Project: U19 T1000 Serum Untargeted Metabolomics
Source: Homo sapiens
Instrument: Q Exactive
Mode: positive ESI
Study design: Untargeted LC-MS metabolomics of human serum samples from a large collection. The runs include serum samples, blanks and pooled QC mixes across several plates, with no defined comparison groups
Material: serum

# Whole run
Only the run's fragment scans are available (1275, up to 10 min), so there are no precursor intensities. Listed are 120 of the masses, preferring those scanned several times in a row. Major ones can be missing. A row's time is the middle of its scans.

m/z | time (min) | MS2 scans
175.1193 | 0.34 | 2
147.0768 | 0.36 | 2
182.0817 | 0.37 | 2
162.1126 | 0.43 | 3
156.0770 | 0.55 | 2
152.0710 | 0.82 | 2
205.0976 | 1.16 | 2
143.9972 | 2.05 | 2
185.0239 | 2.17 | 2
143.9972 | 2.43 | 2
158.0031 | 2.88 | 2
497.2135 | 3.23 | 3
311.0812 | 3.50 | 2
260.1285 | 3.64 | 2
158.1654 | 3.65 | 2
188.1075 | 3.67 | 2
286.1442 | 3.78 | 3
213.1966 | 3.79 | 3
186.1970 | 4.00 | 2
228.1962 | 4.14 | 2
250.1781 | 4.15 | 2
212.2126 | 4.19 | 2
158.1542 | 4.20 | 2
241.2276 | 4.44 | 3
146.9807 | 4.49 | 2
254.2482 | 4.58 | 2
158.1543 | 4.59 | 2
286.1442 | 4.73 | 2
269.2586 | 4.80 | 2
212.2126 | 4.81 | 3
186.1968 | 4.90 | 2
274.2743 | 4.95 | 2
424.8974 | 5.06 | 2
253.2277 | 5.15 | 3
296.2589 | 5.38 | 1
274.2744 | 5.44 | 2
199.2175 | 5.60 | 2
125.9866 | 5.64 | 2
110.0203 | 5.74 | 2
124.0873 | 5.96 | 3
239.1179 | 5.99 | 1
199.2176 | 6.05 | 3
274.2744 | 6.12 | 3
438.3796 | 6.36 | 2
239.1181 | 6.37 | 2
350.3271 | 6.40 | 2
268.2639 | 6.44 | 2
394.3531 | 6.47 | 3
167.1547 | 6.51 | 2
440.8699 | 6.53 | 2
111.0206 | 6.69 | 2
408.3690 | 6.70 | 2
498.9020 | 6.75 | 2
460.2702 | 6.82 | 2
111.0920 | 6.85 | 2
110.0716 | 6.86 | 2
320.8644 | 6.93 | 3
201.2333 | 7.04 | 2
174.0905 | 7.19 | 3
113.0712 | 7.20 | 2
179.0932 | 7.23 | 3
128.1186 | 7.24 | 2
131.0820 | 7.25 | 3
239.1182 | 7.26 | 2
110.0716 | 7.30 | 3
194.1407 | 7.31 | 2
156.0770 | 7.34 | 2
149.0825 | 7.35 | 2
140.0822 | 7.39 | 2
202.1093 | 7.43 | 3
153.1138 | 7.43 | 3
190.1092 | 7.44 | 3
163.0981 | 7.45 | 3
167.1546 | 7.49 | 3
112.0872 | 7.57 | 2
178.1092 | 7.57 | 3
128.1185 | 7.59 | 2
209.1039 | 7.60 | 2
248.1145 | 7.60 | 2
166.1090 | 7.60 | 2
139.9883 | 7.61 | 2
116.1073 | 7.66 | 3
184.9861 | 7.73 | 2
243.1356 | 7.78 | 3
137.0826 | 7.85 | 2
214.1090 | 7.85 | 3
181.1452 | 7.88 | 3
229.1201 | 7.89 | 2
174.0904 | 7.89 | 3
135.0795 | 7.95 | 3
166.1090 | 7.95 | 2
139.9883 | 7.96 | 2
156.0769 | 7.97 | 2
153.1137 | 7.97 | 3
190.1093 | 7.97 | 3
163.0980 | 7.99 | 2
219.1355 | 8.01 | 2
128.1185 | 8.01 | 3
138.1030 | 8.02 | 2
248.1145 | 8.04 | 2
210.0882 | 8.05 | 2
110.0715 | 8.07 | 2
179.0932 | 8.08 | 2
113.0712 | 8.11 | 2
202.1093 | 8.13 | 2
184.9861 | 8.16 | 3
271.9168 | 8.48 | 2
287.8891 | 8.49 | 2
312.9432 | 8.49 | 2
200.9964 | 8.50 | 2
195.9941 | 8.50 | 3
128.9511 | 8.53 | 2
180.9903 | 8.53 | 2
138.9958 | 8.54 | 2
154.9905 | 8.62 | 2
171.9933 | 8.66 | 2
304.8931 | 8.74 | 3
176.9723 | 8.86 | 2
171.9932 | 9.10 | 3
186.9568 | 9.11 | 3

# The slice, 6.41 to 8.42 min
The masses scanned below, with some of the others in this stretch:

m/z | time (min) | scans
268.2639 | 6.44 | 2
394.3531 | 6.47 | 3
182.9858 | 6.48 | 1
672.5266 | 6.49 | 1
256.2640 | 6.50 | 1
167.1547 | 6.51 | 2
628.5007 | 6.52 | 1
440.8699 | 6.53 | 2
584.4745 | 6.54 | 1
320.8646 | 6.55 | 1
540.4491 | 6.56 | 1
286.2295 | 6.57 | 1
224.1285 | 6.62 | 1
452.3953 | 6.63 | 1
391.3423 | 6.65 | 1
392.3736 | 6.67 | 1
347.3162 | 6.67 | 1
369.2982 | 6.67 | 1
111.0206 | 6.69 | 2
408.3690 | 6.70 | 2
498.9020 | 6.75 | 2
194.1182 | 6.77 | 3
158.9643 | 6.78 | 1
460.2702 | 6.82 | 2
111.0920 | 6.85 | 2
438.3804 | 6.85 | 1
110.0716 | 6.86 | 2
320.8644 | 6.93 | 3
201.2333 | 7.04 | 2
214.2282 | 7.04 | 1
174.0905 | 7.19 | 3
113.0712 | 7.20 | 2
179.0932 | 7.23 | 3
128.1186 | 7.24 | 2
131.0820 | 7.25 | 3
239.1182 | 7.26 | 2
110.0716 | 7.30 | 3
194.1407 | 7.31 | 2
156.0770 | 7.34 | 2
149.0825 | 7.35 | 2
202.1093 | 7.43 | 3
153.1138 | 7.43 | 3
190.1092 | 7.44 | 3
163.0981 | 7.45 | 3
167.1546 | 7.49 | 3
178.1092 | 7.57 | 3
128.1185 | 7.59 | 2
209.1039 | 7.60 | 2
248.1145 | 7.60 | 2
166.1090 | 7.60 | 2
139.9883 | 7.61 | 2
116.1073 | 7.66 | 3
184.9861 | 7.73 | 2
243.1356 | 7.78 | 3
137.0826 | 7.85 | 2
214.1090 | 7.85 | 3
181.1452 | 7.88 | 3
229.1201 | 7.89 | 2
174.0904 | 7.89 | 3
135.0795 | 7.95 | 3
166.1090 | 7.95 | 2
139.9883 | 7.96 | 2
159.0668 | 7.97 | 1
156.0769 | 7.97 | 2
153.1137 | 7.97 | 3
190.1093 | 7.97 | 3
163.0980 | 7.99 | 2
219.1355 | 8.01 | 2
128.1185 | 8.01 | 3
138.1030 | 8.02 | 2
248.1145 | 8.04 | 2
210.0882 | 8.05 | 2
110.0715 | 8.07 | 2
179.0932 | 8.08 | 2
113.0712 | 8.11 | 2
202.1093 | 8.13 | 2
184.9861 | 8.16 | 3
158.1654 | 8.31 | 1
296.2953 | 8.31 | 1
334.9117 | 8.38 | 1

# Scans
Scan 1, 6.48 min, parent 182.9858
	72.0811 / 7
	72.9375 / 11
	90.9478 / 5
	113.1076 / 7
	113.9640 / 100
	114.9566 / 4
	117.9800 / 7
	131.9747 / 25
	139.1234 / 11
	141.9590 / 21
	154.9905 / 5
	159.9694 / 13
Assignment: Reads as inorganic or metal-containing ion. Confidence 0.80.

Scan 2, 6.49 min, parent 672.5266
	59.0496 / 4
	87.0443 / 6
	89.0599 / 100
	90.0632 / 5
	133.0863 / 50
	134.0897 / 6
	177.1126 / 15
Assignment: C34H74NO11+; most likely C34H70O11 as [M+NH4]+. No structure assigned. Confidence 0.90. Class: Organooxygen compounds.
Peak formulas, by exact mass: 177.1126: C8H17O4+; 133.0863: C6H13O3+; 89.0599: C4H9O2+; 87.0443: C4H7O2+; 59.0496: C3H7O+
Candidates for C34H70O11 [M+NH4]+, with the chance of each: CCCCCCCCCCCCCCOCCOCCOCCOCCOCCOCCOCCOCCOCCOCCO: 0.28; CCCCCCCCCCCCC(C)OCCOCCOCCOCCOCCOCCOCCOCCOCCOCCO (in silico): 0.05; something else: 0.67

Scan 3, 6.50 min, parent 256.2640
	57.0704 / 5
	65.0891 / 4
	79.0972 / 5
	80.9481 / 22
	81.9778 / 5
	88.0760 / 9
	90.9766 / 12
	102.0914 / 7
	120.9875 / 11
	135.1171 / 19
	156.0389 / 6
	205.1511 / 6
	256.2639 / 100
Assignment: Best ion formula, uncertain: C16H34NO+.

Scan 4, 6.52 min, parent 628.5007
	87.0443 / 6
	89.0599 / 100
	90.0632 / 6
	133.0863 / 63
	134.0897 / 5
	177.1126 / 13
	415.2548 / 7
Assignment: Tentatively CCCCCCCCCCCCCCOCCOCCOCCOCCOCCOCCOCCOCCOCCO or a related isomer (C32H66O10, [M+NH4]+). Confidence 0.65.
Peak formulas, by exact mass: 415.2548: C18H39O10+; 177.1126: C8H17O4+; 133.0863: C6H13O3+; 89.0599: C4H9O2+; 87.0443: C4H7O2+

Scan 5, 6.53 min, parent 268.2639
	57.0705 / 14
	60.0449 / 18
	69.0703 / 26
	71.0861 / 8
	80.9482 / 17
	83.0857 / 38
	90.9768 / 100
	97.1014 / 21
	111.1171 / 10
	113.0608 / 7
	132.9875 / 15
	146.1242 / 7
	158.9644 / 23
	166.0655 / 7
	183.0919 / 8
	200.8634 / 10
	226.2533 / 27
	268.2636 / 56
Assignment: Best ion formula, uncertain: C17H34NO+.

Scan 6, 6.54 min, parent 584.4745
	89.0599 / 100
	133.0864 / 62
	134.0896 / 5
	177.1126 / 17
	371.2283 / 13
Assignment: Tentatively CCCCCCCCCCCCCCOCCOCCOCCOCCOCCOCCOCCOCCO or a related isomer (C30H62O9, [M+NH4]+). Confidence 0.60.
Peak formulas, by exact mass: 371.2283: C16H35O9+; 177.1126: C8H17O4+; 133.0864: C6H13O3+; 89.0599: C4H9O2+

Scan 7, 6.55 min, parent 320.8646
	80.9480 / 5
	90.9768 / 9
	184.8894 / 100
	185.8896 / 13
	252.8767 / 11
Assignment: Reads as inorganic or metal-containing ion. Confidence 0.80.

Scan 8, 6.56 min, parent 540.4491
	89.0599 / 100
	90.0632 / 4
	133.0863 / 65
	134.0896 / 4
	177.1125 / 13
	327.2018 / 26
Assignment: Tentatively CCCCCCCCCCCCCCOCCOCCOCCOCCOCCOCCOCCO or a related isomer (C28H58O8, [M+NH4]+). Confidence 0.60.
Peak formulas, by exact mass: 327.2018: C14H31O8+

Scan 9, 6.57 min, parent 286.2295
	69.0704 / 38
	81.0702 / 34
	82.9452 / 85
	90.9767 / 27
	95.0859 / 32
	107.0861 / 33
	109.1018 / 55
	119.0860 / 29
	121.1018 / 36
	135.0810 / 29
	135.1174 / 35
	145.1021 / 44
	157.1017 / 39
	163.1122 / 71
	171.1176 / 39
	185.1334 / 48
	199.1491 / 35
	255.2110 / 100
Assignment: Low-mass fragments fit 171.1176 C13H15+, 157.1017 C12H13+, 135.1174 C10H15+, 121.1018 C9H13+, 119.0860 C9H11+, 109.1018 C8H13+, 107.0861 C8H11+, 95.0859 C7H11+, 81.0702 C6H9+, 69.0704 C5H9+.

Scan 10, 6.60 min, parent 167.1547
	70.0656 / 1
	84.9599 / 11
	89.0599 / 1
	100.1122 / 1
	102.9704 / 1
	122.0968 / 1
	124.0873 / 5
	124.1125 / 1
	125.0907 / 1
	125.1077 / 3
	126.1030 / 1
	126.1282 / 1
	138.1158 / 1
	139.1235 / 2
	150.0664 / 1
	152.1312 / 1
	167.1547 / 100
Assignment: Best ion formula, uncertain: C10H19N2+. This spectrum alone may not be enough to confirm it.

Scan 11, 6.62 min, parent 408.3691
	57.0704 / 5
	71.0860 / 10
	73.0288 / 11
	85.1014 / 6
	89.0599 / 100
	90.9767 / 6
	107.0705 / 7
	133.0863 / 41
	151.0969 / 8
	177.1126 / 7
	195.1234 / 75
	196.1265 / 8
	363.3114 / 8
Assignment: Tentatively 2-[2-[2-(2-tetradecoxyethoxy)ethoxy]ethoxy]ethanol, CCCCCCCCCCCCCCOCCOCCOCCOCCO or a related isomer (C22H46O5, [M+NH4]+). Confidence 0.63. Class: Organooxygen compounds.
Peak formulas, by exact mass: 363.3114: C20H43O5+; 195.1234: C8H19O5+; 151.0969: C6H15O4+; 107.0705: C4H11O3+; 85.1014: C6H13+; 73.0288: C3H5O2+; 71.0860: C5H11+; 57.0704: C4H9+

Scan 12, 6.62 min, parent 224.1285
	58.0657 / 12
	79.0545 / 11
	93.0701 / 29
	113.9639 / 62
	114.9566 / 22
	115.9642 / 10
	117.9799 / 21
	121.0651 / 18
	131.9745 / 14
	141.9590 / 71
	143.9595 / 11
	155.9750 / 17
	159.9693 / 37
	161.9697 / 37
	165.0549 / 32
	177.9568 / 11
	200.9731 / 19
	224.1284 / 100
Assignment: The ion is C12H18NO3+. This scan alone may not settle the call. Some main peaks are unassigned, so the spectrum may be mixed.

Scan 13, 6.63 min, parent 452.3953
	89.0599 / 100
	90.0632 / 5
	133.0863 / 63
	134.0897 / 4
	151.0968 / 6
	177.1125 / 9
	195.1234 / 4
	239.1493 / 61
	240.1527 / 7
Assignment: Likely CCCCCCCCCCCCCCOCCOCCOCCOCCOCCO or a close isomer (C24H50O6, [M+NH4]+). Confidence 0.75.
Peak formulas, by exact mass: 239.1493: C10H23O6+; 195.1234: C8H19O5+; 151.0968: C6H15O4+

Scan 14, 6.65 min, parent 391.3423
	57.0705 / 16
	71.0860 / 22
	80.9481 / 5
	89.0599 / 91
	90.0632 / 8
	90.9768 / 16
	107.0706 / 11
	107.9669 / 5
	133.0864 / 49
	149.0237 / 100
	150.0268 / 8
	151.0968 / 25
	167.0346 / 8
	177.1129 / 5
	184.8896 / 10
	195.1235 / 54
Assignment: Comes out with scan 11, and together they fit one molecule, C22H46O5, as [M+NH4]+ there and [M+H]+ here. The ion is then C22H47O5+.
Peak formulas, by exact mass: 195.1235: C8H19O5+; 151.0968: C6H15O4+; 107.0706: C4H11O3+; 71.0860: C5H11+; 57.0705: C4H9+

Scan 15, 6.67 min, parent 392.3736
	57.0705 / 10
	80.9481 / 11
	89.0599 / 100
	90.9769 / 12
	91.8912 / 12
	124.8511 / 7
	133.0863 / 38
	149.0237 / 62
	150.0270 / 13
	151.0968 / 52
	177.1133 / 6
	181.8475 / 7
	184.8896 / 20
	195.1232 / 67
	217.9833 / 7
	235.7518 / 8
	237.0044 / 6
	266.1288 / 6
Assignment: Tentatively 2-[2-(2-hexadecoxyethoxy)ethoxy]ethanol, CCCCCCCCCCCCCCCCOCCOCCOCCO or a related isomer (C22H46O4, [M+NH4]+). Confidence 0.54.
Peak formulas, by exact mass: 151.0968: C6H15O4+; 57.0705: C4H9+

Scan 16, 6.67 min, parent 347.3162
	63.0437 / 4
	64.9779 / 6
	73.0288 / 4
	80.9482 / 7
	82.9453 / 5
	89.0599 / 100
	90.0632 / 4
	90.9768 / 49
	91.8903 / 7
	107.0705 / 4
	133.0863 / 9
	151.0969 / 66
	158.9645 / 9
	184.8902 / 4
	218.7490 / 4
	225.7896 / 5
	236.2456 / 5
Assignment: Likely 2-[2-(2-tetradecoxyethoxy)ethoxy]ethanol, CCCCCCCCCCCCCCOCCOCCOCCO or a close isomer (C20H42O4, [M+H]+). Confidence 0.72.
Peak formulas, by exact mass: 151.0969: C6H15O4+; 107.0705: C4H11O3+; 73.0288: C3H5O2+; 63.0437: C2H7O2+

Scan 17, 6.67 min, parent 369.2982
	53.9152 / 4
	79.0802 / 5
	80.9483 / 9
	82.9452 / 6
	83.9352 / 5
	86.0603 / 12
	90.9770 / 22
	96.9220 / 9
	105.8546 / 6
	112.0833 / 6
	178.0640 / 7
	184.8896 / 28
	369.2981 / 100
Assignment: Comes out with scan 16, and together they fit one molecule, C20H42O4, as [M+H]+ there and [M+Na]+ here. So this ion is probably C20H42NaO4+.

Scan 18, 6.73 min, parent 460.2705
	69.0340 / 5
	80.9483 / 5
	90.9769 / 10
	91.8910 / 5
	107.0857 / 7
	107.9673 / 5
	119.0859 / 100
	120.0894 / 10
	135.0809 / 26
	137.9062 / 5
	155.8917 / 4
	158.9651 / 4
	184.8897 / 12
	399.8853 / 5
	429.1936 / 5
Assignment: The ion is C26H38NO6+. This scan alone may not settle the call. Confidence 0.90.
Peak formulas, by exact mass: 135.0809: C9H11O+; 119.0859: C9H11+; 107.0857: C8H11+; 69.0340: C4H5O+

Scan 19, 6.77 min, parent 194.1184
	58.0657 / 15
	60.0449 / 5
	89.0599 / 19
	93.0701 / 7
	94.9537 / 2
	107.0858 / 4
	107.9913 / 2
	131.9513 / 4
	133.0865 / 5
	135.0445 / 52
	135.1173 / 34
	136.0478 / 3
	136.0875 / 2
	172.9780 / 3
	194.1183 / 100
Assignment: Best ion formula, uncertain: C11H16NO2+. Confidence 0.80.
Peak formulas, by exact mass: 194.1183: C11H16NO2+ precursor; 135.1173: C10H15+; 135.0445: C8H7O2+; 107.0858: C8H11+; 93.0701: C7H9+; 60.0449: C2H6NO+; 58.0657: C3H8N+

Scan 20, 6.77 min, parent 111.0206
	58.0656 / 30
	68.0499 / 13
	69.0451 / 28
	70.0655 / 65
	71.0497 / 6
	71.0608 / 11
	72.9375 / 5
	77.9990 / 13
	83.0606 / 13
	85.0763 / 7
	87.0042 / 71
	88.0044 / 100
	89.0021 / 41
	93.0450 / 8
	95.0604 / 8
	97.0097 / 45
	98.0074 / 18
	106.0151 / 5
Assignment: Unknown.

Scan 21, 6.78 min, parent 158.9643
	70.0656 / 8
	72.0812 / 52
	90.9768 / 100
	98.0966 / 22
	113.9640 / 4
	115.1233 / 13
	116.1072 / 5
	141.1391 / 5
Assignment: Not annotated.

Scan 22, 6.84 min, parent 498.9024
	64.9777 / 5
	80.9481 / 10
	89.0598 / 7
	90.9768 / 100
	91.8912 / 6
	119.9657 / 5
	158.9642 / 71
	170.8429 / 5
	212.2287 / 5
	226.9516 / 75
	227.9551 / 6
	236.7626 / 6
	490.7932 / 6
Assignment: Reads as salt cluster ion. Confidence 0.96.

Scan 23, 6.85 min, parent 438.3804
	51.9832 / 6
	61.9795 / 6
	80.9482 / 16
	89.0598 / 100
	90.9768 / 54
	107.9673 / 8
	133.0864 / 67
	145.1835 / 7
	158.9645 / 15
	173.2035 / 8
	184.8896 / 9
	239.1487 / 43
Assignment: C23H52NO6+; most likely C23H48O6 as [M+NH4]+. No structure assigned. Confidence 0.84. Class: Organooxygen compounds. This scan alone may not settle the call.
Peak formulas, by exact mass: 239.1487: C10H23O6+
Candidates for C23H48O6 [M+NH4]+, with the chance of each: 2-[2-[2-[2-(2-tridecoxyethoxy)ethoxy]ethoxy]ethoxy]ethanol, CCCCCCCCCCCCCOCCOCCOCCOCCOCCO: 0.25; CCCCCCCCCCCC(C)OCCOCCOCCOCCOCCO (in silico): 0.06; something else: 0.69

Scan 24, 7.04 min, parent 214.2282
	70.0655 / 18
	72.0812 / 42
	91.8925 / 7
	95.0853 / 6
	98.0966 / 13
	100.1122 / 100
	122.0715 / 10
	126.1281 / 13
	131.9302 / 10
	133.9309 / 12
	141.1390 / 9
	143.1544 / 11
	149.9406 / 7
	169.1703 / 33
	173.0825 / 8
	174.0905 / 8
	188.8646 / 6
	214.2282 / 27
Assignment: C12H28N3+; most likely C12H27N3 as [M+H]+. No structure assigned. Confidence 0.91.
Peak formulas, by exact mass: 214.2282: C12H28N3+ precursor; 169.1703: C10H21N2+; 143.1544: C8H19N2+; 141.1390: C8H17N2+; 126.1281: C8H16N+; 100.1122: C6H14N+; 98.0966: C6H12N+; 95.0853: C7H11+; 72.0812: C4H10N+; 70.0655: C4H8N+

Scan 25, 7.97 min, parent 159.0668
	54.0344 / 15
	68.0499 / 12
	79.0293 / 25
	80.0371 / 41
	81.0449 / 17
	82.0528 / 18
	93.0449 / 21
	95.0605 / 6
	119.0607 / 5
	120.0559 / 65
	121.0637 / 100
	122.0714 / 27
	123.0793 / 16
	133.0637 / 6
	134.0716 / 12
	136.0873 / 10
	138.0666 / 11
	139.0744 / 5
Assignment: Formula only (level 4): ion C8H7N4+; adduct uncertain.
Peak formulas, by exact mass: 120.0559: C6H6N3+; 119.0607: C7H7N2+; 93.0449: C5H5N2+; 81.0449: C4H5N2+; 80.0371: C4H4N2+•; 79.0293: C4H3N2+; 54.0344: C3H4N+

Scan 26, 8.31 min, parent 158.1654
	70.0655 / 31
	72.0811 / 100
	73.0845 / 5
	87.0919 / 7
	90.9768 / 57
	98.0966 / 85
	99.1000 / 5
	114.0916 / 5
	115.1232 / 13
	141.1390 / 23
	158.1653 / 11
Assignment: C8H20N3+; most likely C8H19N3 as [M+H]+. No structure assigned. Confidence 0.96.
Peak formulas, by exact mass: 158.1653: C8H20N3+ precursor; 141.1390: C8H17N2+; 115.1232: C6H15N2+; 98.0966: C6H12N+; 87.0919: C4H11N2+; 72.0811: C4H10N+; 70.0655: C4H8N+
Candidates for C8H19N3 [M+H]+, with the chance of each: 1,4,7-Triazacycloundecane, C1CCNCCNCCNC1: 0.50; 1,4,8-triazacycloundecane, C1CNCCCNCCNC1: 0.05; something else: 0.45

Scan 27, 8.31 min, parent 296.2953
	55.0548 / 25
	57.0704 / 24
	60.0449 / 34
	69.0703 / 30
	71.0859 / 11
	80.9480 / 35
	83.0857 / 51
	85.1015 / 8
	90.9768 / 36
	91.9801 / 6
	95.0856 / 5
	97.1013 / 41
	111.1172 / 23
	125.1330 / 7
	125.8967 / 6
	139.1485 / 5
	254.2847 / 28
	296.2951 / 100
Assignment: The ion is C19H38NO+. Confidence 1.00.
Peak formulas, by exact mass: 296.2951: C19H38NO+ precursor; 254.2847: C17H36N+; 139.1485: C10H19+; 125.1330: C9H17+; 111.1172: C8H15+; 97.1013: C7H13+; 95.0856: C7H11+; 85.1015: C6H13+; 83.0857: C6H11+; 71.0859: C5H11+; 69.0703: C5H9+; 60.0449: C2H6NO+; 57.0704: C4H9+; 55.0548: C4H7+

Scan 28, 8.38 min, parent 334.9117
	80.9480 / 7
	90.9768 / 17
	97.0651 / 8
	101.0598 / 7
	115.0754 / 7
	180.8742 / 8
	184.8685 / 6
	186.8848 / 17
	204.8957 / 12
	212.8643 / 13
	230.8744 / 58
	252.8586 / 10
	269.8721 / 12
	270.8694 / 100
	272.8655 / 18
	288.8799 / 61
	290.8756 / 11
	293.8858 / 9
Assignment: Reads as inorganic or metal-containing ion. Confidence 0.80.

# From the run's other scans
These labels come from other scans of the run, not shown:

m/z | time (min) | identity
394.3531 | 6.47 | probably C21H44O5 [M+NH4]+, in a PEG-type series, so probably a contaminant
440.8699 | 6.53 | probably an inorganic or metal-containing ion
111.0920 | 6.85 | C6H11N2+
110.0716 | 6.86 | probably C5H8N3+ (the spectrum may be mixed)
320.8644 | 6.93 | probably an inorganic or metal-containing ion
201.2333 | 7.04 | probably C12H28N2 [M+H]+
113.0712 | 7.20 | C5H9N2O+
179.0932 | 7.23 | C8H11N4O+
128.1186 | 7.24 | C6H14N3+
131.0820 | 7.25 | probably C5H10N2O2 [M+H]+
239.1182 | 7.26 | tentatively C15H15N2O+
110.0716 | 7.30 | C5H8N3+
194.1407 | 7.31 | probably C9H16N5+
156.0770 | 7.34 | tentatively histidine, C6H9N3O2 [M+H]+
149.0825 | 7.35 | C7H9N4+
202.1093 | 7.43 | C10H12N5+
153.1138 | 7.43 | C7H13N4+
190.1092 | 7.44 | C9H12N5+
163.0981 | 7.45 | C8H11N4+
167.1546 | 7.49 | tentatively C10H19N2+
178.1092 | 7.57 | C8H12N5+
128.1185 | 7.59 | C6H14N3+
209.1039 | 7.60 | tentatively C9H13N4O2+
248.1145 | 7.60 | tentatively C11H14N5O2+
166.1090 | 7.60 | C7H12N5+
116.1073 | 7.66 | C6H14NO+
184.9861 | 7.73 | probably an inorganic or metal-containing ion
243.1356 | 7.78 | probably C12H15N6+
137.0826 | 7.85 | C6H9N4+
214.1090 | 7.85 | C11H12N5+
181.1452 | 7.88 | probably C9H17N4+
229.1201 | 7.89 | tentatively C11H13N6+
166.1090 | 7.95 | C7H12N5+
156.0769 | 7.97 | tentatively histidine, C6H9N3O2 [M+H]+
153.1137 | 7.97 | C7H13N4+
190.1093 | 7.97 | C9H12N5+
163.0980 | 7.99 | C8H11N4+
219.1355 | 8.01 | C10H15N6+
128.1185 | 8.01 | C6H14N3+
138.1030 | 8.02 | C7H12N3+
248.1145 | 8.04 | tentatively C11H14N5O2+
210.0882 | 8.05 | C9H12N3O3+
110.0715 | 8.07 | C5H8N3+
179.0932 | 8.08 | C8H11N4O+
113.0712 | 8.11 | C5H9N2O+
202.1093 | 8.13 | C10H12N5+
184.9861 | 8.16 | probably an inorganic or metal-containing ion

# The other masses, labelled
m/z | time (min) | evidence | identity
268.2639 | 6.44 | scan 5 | tentatively C17H34NO+
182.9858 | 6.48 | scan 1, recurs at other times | probably an inorganic or metal-containing ion (perhaps background, or a peak's tail)
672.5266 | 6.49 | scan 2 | probably C34H70O11 [M+NH4]+, in a PEG-type series, so probably a contaminant
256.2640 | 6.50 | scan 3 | tentatively C16H34NO+
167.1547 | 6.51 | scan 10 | tentatively C10H19N2+
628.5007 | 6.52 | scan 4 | tentatively CCCCCCCCCCCCCCOCCOCCOCCOCCOCCOCCOCCOCCOCCO or an isomer, C32H66O10 [M+NH4]+, usually a lab contaminant
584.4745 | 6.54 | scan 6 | tentatively CCCCCCCCCCCCCCOCCOCCOCCOCCOCCOCCOCCOCCO or an isomer, C30H62O9 [M+NH4]+, usually a lab contaminant
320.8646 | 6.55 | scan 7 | probably an inorganic or metal-containing ion
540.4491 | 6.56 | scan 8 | tentatively CCCCCCCCCCCCCCOCCOCCOCCOCCOCCOCCOCCO or an isomer, C28H58O8 [M+NH4]+, usually a lab contaminant
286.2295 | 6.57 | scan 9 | unlabelled
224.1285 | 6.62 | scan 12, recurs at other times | probably C12H18NO3+ (the spectrum may be mixed) (perhaps background, or a peak's tail)
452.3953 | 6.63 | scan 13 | likely CCCCCCCCCCCCCCOCCOCCOCCOCCOCCO or an isomer, C24H50O6 [M+NH4]+, usually a lab contaminant
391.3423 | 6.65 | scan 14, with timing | probably [M+H]+ of the molecule that gives 408.3690 (C22H46O5), usually a lab contaminant
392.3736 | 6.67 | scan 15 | tentatively 2-[2-(2-hexadecoxyethoxy)ethoxy]ethanol or an isomer, C22H46O4 [M+NH4]+, usually a lab contaminant
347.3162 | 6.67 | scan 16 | likely 2-[2-(2-tetradecoxyethoxy)ethoxy]ethanol or an isomer, C20H42O4 [M+H]+, usually a lab contaminant
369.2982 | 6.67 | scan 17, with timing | probably [M+Na]+ of the molecule that gives 347.3162 (likely 2-[2-(2-tetradecoxyethoxy)ethoxy]ethanol or an isomer), usually a lab contaminant
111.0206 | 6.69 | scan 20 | unlabelled
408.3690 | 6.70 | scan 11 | tentatively 2-[2-[2-(2-tetradecoxyethoxy)ethoxy]ethoxy]ethanol or an isomer, C22H46O5 [M+NH4]+, usually a lab contaminant
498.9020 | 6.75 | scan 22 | probably a salt cluster ion
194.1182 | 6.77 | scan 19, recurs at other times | tentatively C11H16NO2+ (perhaps background, or a peak's tail)
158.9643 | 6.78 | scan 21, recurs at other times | unlabelled (perhaps background, or a peak's tail)
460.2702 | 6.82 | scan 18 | probably C26H38NO6+
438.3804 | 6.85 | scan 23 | probably C23H48O6 [M+NH4]+
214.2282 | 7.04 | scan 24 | probably C12H27N3 [M+H]+
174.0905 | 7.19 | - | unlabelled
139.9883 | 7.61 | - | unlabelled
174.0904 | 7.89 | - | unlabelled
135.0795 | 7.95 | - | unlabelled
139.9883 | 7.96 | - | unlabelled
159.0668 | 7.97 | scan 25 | C8H7N4+
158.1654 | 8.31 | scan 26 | probably C8H19N3 [M+H]+
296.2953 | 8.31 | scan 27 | C19H38NO+
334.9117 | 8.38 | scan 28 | probably an inorganic or metal-containing ion

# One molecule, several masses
- At 6.67 min, 2 masses probably come from one molecule, likely 2-[2-(2-tetradecoxyethoxy)ethoxy]ethanol or an isomer (C20H42O4), usually a lab contaminant: 347.3162 [M+H]+ and 369.2982 [M+Na]+.
- At 6.70 min, 2 masses probably come from one molecule, tentatively 2-[2-[2-(2-tetradecoxyethoxy)ethoxy]ethoxy]ethanol or an isomer (C22H46O5), usually a lab contaminant: 408.3690 [M+NH4]+ and 391.3423 [M+H]+.